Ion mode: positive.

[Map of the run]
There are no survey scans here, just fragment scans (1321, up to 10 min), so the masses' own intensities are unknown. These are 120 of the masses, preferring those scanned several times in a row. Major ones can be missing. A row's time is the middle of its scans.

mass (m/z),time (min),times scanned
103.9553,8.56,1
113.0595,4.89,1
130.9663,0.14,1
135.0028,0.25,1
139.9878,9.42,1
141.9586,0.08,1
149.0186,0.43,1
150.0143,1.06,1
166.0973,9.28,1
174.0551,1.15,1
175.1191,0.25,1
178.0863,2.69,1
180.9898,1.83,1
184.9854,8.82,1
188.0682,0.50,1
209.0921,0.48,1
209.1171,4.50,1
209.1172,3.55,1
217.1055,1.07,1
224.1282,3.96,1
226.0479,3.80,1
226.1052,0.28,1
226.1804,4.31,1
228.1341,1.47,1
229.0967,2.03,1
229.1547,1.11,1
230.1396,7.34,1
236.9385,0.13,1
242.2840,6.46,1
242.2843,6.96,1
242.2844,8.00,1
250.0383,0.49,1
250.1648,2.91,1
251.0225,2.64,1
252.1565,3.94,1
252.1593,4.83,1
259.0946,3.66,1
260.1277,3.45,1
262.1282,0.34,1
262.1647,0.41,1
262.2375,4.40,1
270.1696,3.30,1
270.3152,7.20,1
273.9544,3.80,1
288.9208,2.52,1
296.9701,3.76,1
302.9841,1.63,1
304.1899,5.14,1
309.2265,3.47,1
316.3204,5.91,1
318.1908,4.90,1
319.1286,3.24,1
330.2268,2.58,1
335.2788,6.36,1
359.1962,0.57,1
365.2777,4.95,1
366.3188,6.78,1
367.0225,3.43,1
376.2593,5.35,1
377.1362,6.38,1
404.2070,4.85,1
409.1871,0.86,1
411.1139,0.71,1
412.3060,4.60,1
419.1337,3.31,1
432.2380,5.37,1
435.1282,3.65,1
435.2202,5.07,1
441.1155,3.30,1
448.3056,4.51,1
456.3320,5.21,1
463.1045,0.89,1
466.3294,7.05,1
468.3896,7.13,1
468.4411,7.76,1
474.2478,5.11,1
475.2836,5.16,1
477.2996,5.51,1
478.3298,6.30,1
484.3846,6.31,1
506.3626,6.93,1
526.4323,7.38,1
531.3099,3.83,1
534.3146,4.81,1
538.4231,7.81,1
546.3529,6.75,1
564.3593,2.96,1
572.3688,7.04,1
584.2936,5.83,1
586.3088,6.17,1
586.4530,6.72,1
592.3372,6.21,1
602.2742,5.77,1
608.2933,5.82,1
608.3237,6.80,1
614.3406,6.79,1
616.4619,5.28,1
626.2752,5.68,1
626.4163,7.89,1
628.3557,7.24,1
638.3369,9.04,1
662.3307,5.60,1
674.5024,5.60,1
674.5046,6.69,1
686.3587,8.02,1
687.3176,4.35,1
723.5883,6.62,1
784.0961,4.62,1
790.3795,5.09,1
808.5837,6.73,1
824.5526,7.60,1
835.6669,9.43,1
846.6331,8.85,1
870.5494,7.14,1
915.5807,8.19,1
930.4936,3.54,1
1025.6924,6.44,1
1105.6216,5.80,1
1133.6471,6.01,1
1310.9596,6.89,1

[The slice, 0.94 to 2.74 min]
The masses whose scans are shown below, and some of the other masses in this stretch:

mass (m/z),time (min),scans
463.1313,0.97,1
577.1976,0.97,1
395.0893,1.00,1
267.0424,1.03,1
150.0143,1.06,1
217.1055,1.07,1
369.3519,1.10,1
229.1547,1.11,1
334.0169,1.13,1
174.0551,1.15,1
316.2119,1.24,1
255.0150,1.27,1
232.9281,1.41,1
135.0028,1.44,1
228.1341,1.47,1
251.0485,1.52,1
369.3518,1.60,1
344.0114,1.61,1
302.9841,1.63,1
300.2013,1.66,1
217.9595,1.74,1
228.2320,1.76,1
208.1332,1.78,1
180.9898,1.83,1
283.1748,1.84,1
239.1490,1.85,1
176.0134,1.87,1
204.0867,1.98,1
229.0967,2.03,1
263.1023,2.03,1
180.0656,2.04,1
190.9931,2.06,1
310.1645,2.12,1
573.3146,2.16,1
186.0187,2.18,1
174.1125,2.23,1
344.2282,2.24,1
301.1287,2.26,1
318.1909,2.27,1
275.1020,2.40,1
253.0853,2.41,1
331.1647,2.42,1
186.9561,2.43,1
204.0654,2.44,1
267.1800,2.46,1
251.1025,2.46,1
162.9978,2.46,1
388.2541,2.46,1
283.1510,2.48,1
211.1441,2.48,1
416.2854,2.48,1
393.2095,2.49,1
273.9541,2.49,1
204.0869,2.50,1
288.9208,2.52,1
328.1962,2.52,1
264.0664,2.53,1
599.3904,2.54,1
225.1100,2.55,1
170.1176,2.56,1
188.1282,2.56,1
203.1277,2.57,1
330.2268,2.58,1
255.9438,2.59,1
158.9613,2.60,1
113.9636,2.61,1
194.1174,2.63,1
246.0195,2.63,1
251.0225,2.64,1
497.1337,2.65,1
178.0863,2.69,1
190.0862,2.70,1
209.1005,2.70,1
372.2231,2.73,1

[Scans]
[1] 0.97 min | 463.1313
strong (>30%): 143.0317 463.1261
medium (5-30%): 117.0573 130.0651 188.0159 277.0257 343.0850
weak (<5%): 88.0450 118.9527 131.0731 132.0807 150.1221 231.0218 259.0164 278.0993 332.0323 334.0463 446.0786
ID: Small ions: 132.0807 C9H10N+, 130.0651 C9H8N+. Often a marker: 130.0651 (indole methylene); isomers are possible.

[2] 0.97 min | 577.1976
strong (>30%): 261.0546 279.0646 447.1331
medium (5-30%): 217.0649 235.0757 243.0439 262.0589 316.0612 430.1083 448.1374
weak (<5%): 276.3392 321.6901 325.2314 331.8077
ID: Candidate ion formulas, none certain: C34H29N2O7+, score 0.10.

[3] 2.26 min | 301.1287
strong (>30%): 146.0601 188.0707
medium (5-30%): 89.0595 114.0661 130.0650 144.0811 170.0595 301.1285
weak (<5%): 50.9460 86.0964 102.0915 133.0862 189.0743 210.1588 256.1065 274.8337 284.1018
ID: Candidate ion formulas, none certain: C15H17N4O3+, score 0.83. Top candidate: [M+H]+ of C15H16N4O3. If C15H17N4O3+: peaks explained: 188.0707 C11H10NO2+, 170.0595 C11H8NO+, 146.0601 C9H8NO+, 144.0811 C10H10N+, 130.0650 C9H8N+, 114.0661 C4H8N3O+.

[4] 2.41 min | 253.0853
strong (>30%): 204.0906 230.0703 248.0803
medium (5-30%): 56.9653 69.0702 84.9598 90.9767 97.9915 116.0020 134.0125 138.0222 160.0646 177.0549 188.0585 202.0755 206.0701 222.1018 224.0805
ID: Probably not a sample metabolite as such: calcium adduct ion, CaC10H17N2O3+.

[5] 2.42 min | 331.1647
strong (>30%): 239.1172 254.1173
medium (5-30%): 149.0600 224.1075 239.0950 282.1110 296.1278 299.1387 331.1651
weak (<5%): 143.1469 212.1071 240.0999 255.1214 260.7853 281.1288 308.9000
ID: Likely formula C18H22N2O4 ([M+H]+, ion C18H23N2O4+).
Peaks:
  149.0600: C9H9O2+
  224.1075: C15H14NO+
  239.1172: C15H15N2O+ (C3H8O3 lost)
  254.1173: C16H16NO2+ (C2H7NO2 lost)
  281.1288: C17H17N2O2+
  296.1278: C18H18NO3+ (H2O + NH3 lost)
  299.1387: C17H19N2O3+ (CH4O lost)
  331.1651: precursor

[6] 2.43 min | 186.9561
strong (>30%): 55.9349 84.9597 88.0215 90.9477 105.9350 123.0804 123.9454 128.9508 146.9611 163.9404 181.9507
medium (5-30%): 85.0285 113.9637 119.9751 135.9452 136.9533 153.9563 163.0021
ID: Reads as inorganic or metal-containing ion.

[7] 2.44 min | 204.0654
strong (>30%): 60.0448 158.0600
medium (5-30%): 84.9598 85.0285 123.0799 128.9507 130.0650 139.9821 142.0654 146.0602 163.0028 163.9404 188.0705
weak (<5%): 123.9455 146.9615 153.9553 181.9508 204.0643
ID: Composition C11H10NO3+; not identified further.

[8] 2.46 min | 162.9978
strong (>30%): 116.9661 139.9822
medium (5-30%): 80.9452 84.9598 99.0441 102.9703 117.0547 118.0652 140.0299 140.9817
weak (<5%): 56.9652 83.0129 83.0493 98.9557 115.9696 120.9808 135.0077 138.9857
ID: Reads as inorganic or metal-containing ion. This scan alone may not settle the call.

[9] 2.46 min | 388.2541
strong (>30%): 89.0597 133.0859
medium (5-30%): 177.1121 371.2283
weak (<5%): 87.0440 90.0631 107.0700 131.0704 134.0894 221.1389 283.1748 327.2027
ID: [M+NH4]+ of C16H34O9, probably Octaethylene glycol, OCCOCCOCCOCCOCCOCCOCCOCCO.
Peaks:
  89.0597: C4H9O2+ (*CCOCCO)
  133.0859: C6H13O3+ (*CCOCCOCCO)
  177.1121: C8H17O4+ (*CCOCCOCCOCCO)
  371.2283: C16H35O9+ (NH3 lost)
Chance of each structure for C16H34O9 [M+NH4]+:
  Octaethylene glycol, OCCOCCOCCOCCOCCOCCOCCOCCO (0.73)
  not listed (0.27)

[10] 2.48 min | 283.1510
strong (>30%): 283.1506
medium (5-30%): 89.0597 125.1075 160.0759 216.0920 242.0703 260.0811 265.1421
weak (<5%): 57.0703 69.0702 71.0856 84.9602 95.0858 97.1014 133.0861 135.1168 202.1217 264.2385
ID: Tentative composition C13H24NaO5+. This spectrum alone may not be enough to confirm it.

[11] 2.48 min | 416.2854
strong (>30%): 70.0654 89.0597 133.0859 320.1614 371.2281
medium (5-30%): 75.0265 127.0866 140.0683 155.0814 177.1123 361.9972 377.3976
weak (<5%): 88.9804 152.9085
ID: Tentative composition C18H42NO9+. This scan alone may not settle the call.
Peaks:
  89.0597: C4H9O2+
  133.0859: C6H13O3+
  177.1123: C8H17O4+
  371.2281: C16H35O9+ (C2H7N lost)

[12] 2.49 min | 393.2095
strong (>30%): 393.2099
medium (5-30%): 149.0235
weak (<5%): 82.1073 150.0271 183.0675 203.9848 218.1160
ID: Comes out with scan 9, and together they fit one molecule, C16H34O9, as [M+NH4]+ there and [M+Na]+ here. [M+Na]+ of C16H34O9, probably Octaethylene glycol, OCCOCCOCCOCCOCCOCCOCCOCCO. This ion alone may not settle the call.
Peaks:
  149.0235: C8H5O3+
  393.2099: precursor

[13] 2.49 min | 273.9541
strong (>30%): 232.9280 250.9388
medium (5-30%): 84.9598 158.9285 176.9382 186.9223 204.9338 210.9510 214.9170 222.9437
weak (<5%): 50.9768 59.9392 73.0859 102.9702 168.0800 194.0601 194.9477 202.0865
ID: Reads as inorganic or metal-containing ion.

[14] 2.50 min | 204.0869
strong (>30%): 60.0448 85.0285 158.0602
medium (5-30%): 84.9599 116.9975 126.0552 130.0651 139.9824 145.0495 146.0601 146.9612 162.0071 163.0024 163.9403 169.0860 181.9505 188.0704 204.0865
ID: Tentative composition C8H14NO5+. This scan alone may not settle the call. Much of the strong signal is not assigned to this ion.

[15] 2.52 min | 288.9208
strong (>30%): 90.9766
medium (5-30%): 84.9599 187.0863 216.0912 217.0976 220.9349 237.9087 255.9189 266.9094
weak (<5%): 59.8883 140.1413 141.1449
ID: Reads as inorganic or metal-containing ion.

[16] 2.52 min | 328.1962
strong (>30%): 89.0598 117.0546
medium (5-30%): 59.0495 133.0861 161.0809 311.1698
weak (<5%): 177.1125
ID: [M+NH4]+ of C13H26O8, probably COC(=O)COCCOCCOCCOCCOCCO.
Peaks:
  59.0495: C3H7O+
  89.0598: C4H9O2+ (*CCOCCO)
  117.0546: C5H9O3+
  133.0861: C6H13O3+ (*CCOCCOCCO)
  161.0809: C7H13O4+
  177.1125: C8H17O4+ (*CCOCCOCCOCCO)
  311.1698: C13H27O8+ (NH3 lost)
Chance of each structure for C13H26O8 [M+NH4]+:
  COC(=O)COCCOCCOCCOCCOCCO (0.72)
  not listed (0.28)

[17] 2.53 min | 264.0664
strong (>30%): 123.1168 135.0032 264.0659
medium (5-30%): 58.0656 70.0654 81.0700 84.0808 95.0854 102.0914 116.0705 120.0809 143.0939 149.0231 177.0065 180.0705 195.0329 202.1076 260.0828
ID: Small ions: 116.0705 C5H10NO2+, 102.0914 C5H12NO+, 84.0808 C5H10N+, 81.0700 C6H9+, 70.0654 C4H8N+, 58.0656 C3H8N+. Often a marker: 84.0808 (lysine or pipecolate immonium), 70.0654 (proline immonium); isomers are possible.

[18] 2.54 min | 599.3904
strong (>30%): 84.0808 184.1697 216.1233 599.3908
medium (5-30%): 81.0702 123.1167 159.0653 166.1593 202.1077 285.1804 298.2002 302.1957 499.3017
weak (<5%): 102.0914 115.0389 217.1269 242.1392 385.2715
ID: Tentative composition C31H55N2O9+.
Peaks:
  81.0702: C6H9+
  84.0808: C5H10N+
  123.1167: C9H15+
  159.0653: C7H11O4+
  166.1593: C11H20N+
  184.1697: C11H22NO+
  202.1077: C9H16NO4+
  216.1233: C10H18NO4+
  285.1804: C14H25N2O4+
  302.1957: C15H28NO5+
  499.3017: C25H43N2O8+
  599.3908: precursor

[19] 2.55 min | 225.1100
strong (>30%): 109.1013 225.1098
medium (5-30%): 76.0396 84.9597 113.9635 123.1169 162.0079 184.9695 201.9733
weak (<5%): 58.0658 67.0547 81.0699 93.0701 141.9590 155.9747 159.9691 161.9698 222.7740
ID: Composition C10H18NaO4+; not identified further. This ion alone may not settle the call.

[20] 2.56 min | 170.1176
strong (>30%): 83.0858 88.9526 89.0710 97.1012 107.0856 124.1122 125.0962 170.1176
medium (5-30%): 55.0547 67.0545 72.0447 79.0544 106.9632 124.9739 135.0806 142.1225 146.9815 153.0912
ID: Composition C9H16NO2+; not identified further.
Peaks:
  55.0547: C4H7+
  67.0545: C5H7+
  72.0447: C3H6NO+ (C6H10O lost)
  79.0544: C6H7+ (C3H9NO2 lost)
  83.0858: C6H11+ (C3H5NO2 lost)
  97.1012: C7H13+ (C2H3NO2 lost)
  107.0856: C8H11+ (CH5NO2 lost)
  124.1122: C8H14N+ (CH2O2 lost)
  125.0962: C8H13O+ (CH3NO lost)
  135.0806: C9H11O+ (H2O + NH3 lost)
  142.1225: C8H16NO+ (CO lost)
  153.0912: C9H13O2+ (NH3 lost)
  170.1176: precursor

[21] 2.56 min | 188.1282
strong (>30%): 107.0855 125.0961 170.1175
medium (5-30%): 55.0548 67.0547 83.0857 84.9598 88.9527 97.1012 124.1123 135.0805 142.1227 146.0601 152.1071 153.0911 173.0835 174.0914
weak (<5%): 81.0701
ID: [M+H]+ of C9H17NO3; best candidate, uncertain: 9-amino-9-oxononanoic acid, NC(=O)CCCCCCCC(=O)O.
Peaks:
  55.0548: C4H7+
  67.0547: C5H7+
  81.0701: C6H9+
  83.0857: C6H11+
  97.1012: C7H13+ (C2H5NO3 lost)
  107.0855: C8H11+
  124.1123: C8H14N+ (CH2O2 + H2O lost)
  125.0961: C8H13O+ (CH5NO2 lost)
  135.0805: C9H11O+ (2 H2O + NH3 lost)
  142.1227: C8H16NO+ (CH2O2 lost)
  152.1071: C9H14NO+ (2 H2O lost)
  153.0911: C9H13O2+ (H2O + NH3 lost)
  170.1175: C9H16NO2+ (H2O lost)
Chance of each structure for C9H17NO3 [M+H]+:
  9-amino-9-oxononanoic acid, NC(=O)CCCCCCCC(=O)O (0.56)
  not listed (0.44)

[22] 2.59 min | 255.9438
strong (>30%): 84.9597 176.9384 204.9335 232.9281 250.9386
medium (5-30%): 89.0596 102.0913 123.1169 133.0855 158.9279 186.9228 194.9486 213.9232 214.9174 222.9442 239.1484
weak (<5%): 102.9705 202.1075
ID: Reads as inorganic or metal-containing ion.

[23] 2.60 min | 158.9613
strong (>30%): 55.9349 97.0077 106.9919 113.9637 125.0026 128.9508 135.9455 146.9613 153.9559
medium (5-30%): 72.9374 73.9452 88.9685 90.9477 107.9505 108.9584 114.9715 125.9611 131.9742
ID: Reads as salt cluster ion.

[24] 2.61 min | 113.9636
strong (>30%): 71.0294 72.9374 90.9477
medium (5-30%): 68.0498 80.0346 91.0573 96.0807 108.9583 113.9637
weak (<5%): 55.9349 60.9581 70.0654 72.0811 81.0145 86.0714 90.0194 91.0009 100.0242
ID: Probably not a sample metabolite as such: iron adduct ion, FeC2H4NO+.

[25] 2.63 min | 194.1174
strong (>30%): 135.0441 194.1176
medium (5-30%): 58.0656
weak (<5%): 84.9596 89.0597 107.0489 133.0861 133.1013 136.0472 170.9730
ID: [M]+ of C11H16NO2; best candidate, uncertain: (4-carboxyphenyl)methyl-trimethylazanium, C[N+](C)(C)Cc1ccc(C(=O)O)cc1.
Peaks:
  58.0656: C3H8N+
  107.0489: C7H7O+ (C4H9NO lost)
  135.0441: C8H7O2+ (C3H9N lost)
  194.1176: precursor
Chance of each structure for C11H16NO2 [M]+:
  (4-carboxyphenyl)methyl-trimethylazanium, C[N+](C)(C)Cc1ccc(C(=O)O)cc1 (0.58)
  (3-carboxyphenyl)methyl-trimethylazanium, C[N+](C)(C)Cc1cccc(C(=O)O)c1 (0.06)
  not listed (0.36)

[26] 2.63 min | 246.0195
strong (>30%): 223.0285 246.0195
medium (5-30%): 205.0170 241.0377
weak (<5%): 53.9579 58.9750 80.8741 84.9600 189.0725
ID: Reads as metal adduct ion.

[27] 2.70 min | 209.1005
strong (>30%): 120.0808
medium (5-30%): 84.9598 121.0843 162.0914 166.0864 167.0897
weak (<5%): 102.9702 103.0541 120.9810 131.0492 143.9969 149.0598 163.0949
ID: [M+H]+ of C11H13NO3, probably N-acetylphenylalanine, CC(=O)NC(Cc1ccccc1)C(=O)O. Class: Carboxylic acids and derivatives. What was isolated is the M+1 isotope of that ion.

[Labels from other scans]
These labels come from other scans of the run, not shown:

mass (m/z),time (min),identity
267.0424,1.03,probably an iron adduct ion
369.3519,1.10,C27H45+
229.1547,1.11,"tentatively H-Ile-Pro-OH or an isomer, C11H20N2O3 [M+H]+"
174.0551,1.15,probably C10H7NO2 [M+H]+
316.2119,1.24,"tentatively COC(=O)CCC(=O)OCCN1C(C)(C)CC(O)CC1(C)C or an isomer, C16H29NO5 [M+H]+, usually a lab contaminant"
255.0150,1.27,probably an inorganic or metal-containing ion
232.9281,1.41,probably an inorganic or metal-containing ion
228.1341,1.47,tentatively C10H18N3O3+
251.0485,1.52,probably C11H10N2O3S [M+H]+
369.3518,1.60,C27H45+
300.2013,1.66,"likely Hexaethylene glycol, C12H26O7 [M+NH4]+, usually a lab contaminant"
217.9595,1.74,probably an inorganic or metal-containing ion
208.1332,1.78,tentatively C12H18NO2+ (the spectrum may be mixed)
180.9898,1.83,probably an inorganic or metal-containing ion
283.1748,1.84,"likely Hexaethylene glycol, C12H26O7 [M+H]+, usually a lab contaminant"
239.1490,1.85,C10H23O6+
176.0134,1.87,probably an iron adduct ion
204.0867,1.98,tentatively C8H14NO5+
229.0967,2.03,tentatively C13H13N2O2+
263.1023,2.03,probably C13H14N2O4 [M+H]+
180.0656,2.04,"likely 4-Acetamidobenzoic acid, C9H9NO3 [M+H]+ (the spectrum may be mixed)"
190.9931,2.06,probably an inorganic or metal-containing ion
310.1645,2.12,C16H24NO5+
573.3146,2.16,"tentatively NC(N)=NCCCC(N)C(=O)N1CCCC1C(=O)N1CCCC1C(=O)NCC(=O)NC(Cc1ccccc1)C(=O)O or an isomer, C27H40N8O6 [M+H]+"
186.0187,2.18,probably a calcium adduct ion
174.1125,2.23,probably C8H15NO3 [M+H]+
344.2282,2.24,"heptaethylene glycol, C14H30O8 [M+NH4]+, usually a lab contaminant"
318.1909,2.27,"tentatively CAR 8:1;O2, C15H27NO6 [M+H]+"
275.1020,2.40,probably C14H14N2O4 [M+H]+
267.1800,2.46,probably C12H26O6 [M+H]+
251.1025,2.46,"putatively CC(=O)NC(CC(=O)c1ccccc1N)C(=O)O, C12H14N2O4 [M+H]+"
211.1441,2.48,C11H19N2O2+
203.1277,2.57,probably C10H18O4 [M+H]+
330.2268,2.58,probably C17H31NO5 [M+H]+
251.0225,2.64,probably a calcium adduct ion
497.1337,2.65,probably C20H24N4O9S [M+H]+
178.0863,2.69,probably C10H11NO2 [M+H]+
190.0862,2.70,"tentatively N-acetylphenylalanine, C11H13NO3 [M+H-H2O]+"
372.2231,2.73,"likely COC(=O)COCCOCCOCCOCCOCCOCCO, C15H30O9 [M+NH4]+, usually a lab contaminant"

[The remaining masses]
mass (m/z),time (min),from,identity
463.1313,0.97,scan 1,no label
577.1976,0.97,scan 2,no label
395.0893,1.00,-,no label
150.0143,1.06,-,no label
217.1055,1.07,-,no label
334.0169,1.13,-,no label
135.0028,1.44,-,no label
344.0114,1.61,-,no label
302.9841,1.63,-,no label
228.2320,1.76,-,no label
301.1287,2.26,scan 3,no label
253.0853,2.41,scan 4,probably a calcium adduct ion
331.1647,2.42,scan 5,probably C18H22N2O4 [M+H]+
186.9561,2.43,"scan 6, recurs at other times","probably an inorganic or metal-containing ion (perhaps background, or a peak's tail)"
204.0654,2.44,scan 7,probably C11H10NO3+
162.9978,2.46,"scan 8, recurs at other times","probably an inorganic or metal-containing ion (perhaps background, or a peak's tail)"
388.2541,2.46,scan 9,"likely Octaethylene glycol, C16H34O9 [M+NH4]+, usually a lab contaminant"
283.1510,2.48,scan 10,tentatively C13H24NaO5+
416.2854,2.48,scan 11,tentatively C18H42NO9+
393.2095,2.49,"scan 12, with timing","probably [M+Na]+ of the molecule that gives 388.2541 (likely Octaethylene glycol), usually a lab contaminant"
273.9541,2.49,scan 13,probably an inorganic or metal-containing ion
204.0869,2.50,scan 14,tentatively C8H14NO5+ (the spectrum may be mixed)
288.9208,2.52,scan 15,probably an inorganic or metal-containing ion
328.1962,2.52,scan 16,"likely COC(=O)COCCOCCOCCOCCOCCO, C13H26O8 [M+NH4]+, usually a lab contaminant"
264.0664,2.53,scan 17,no label
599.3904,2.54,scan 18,tentatively C31H55N2O9+
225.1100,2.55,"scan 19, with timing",probably [M+Na]+ of the molecule that gives 203.1277 (C10H18O4)
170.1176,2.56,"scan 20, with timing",probably [M+H-H2O]+ of the molecule that gives 188.1282 (tentatively 9-amino-9-oxononanoic acid)
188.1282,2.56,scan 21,"tentatively 9-amino-9-oxononanoic acid, C9H17NO3 [M+H]+"
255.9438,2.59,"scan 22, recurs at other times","probably an inorganic or metal-containing ion (perhaps background, or a peak's tail)"
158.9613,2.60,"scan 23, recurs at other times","probably a salt cluster ion (perhaps background, or a peak's tail)"
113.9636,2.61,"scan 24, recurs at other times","probably an iron adduct ion (perhaps background, or a peak's tail)"
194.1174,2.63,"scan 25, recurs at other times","tentatively (4-carboxyphenyl)methyl-trimethylazanium, C11H16NO2 [M]+, usually a lab contaminant (perhaps background, or a peak's tail)"
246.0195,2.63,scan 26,probably a metal adduct ion
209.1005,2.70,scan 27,perhaps an isotope peak of C11H14NO3+

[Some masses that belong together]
- At 2.46 min, 2 masses probably come from one molecule, likely Octaethylene glycol (C16H34O9), usually a lab contaminant: 388.2541 [M+NH4]+ and 393.2095 [M+Na]+.
- At 2.56 min, 2 masses probably come from one molecule, tentatively 9-amino-9-oxononanoic acid (C9H17NO3): 188.1282 [M+H]+ and 170.1176 [M+H-H2O]+.
- At 2.57 min, 2 masses probably come from one molecule, C10H18O4: 203.1277 [M+H]+ and 225.1100 [M+Na]+.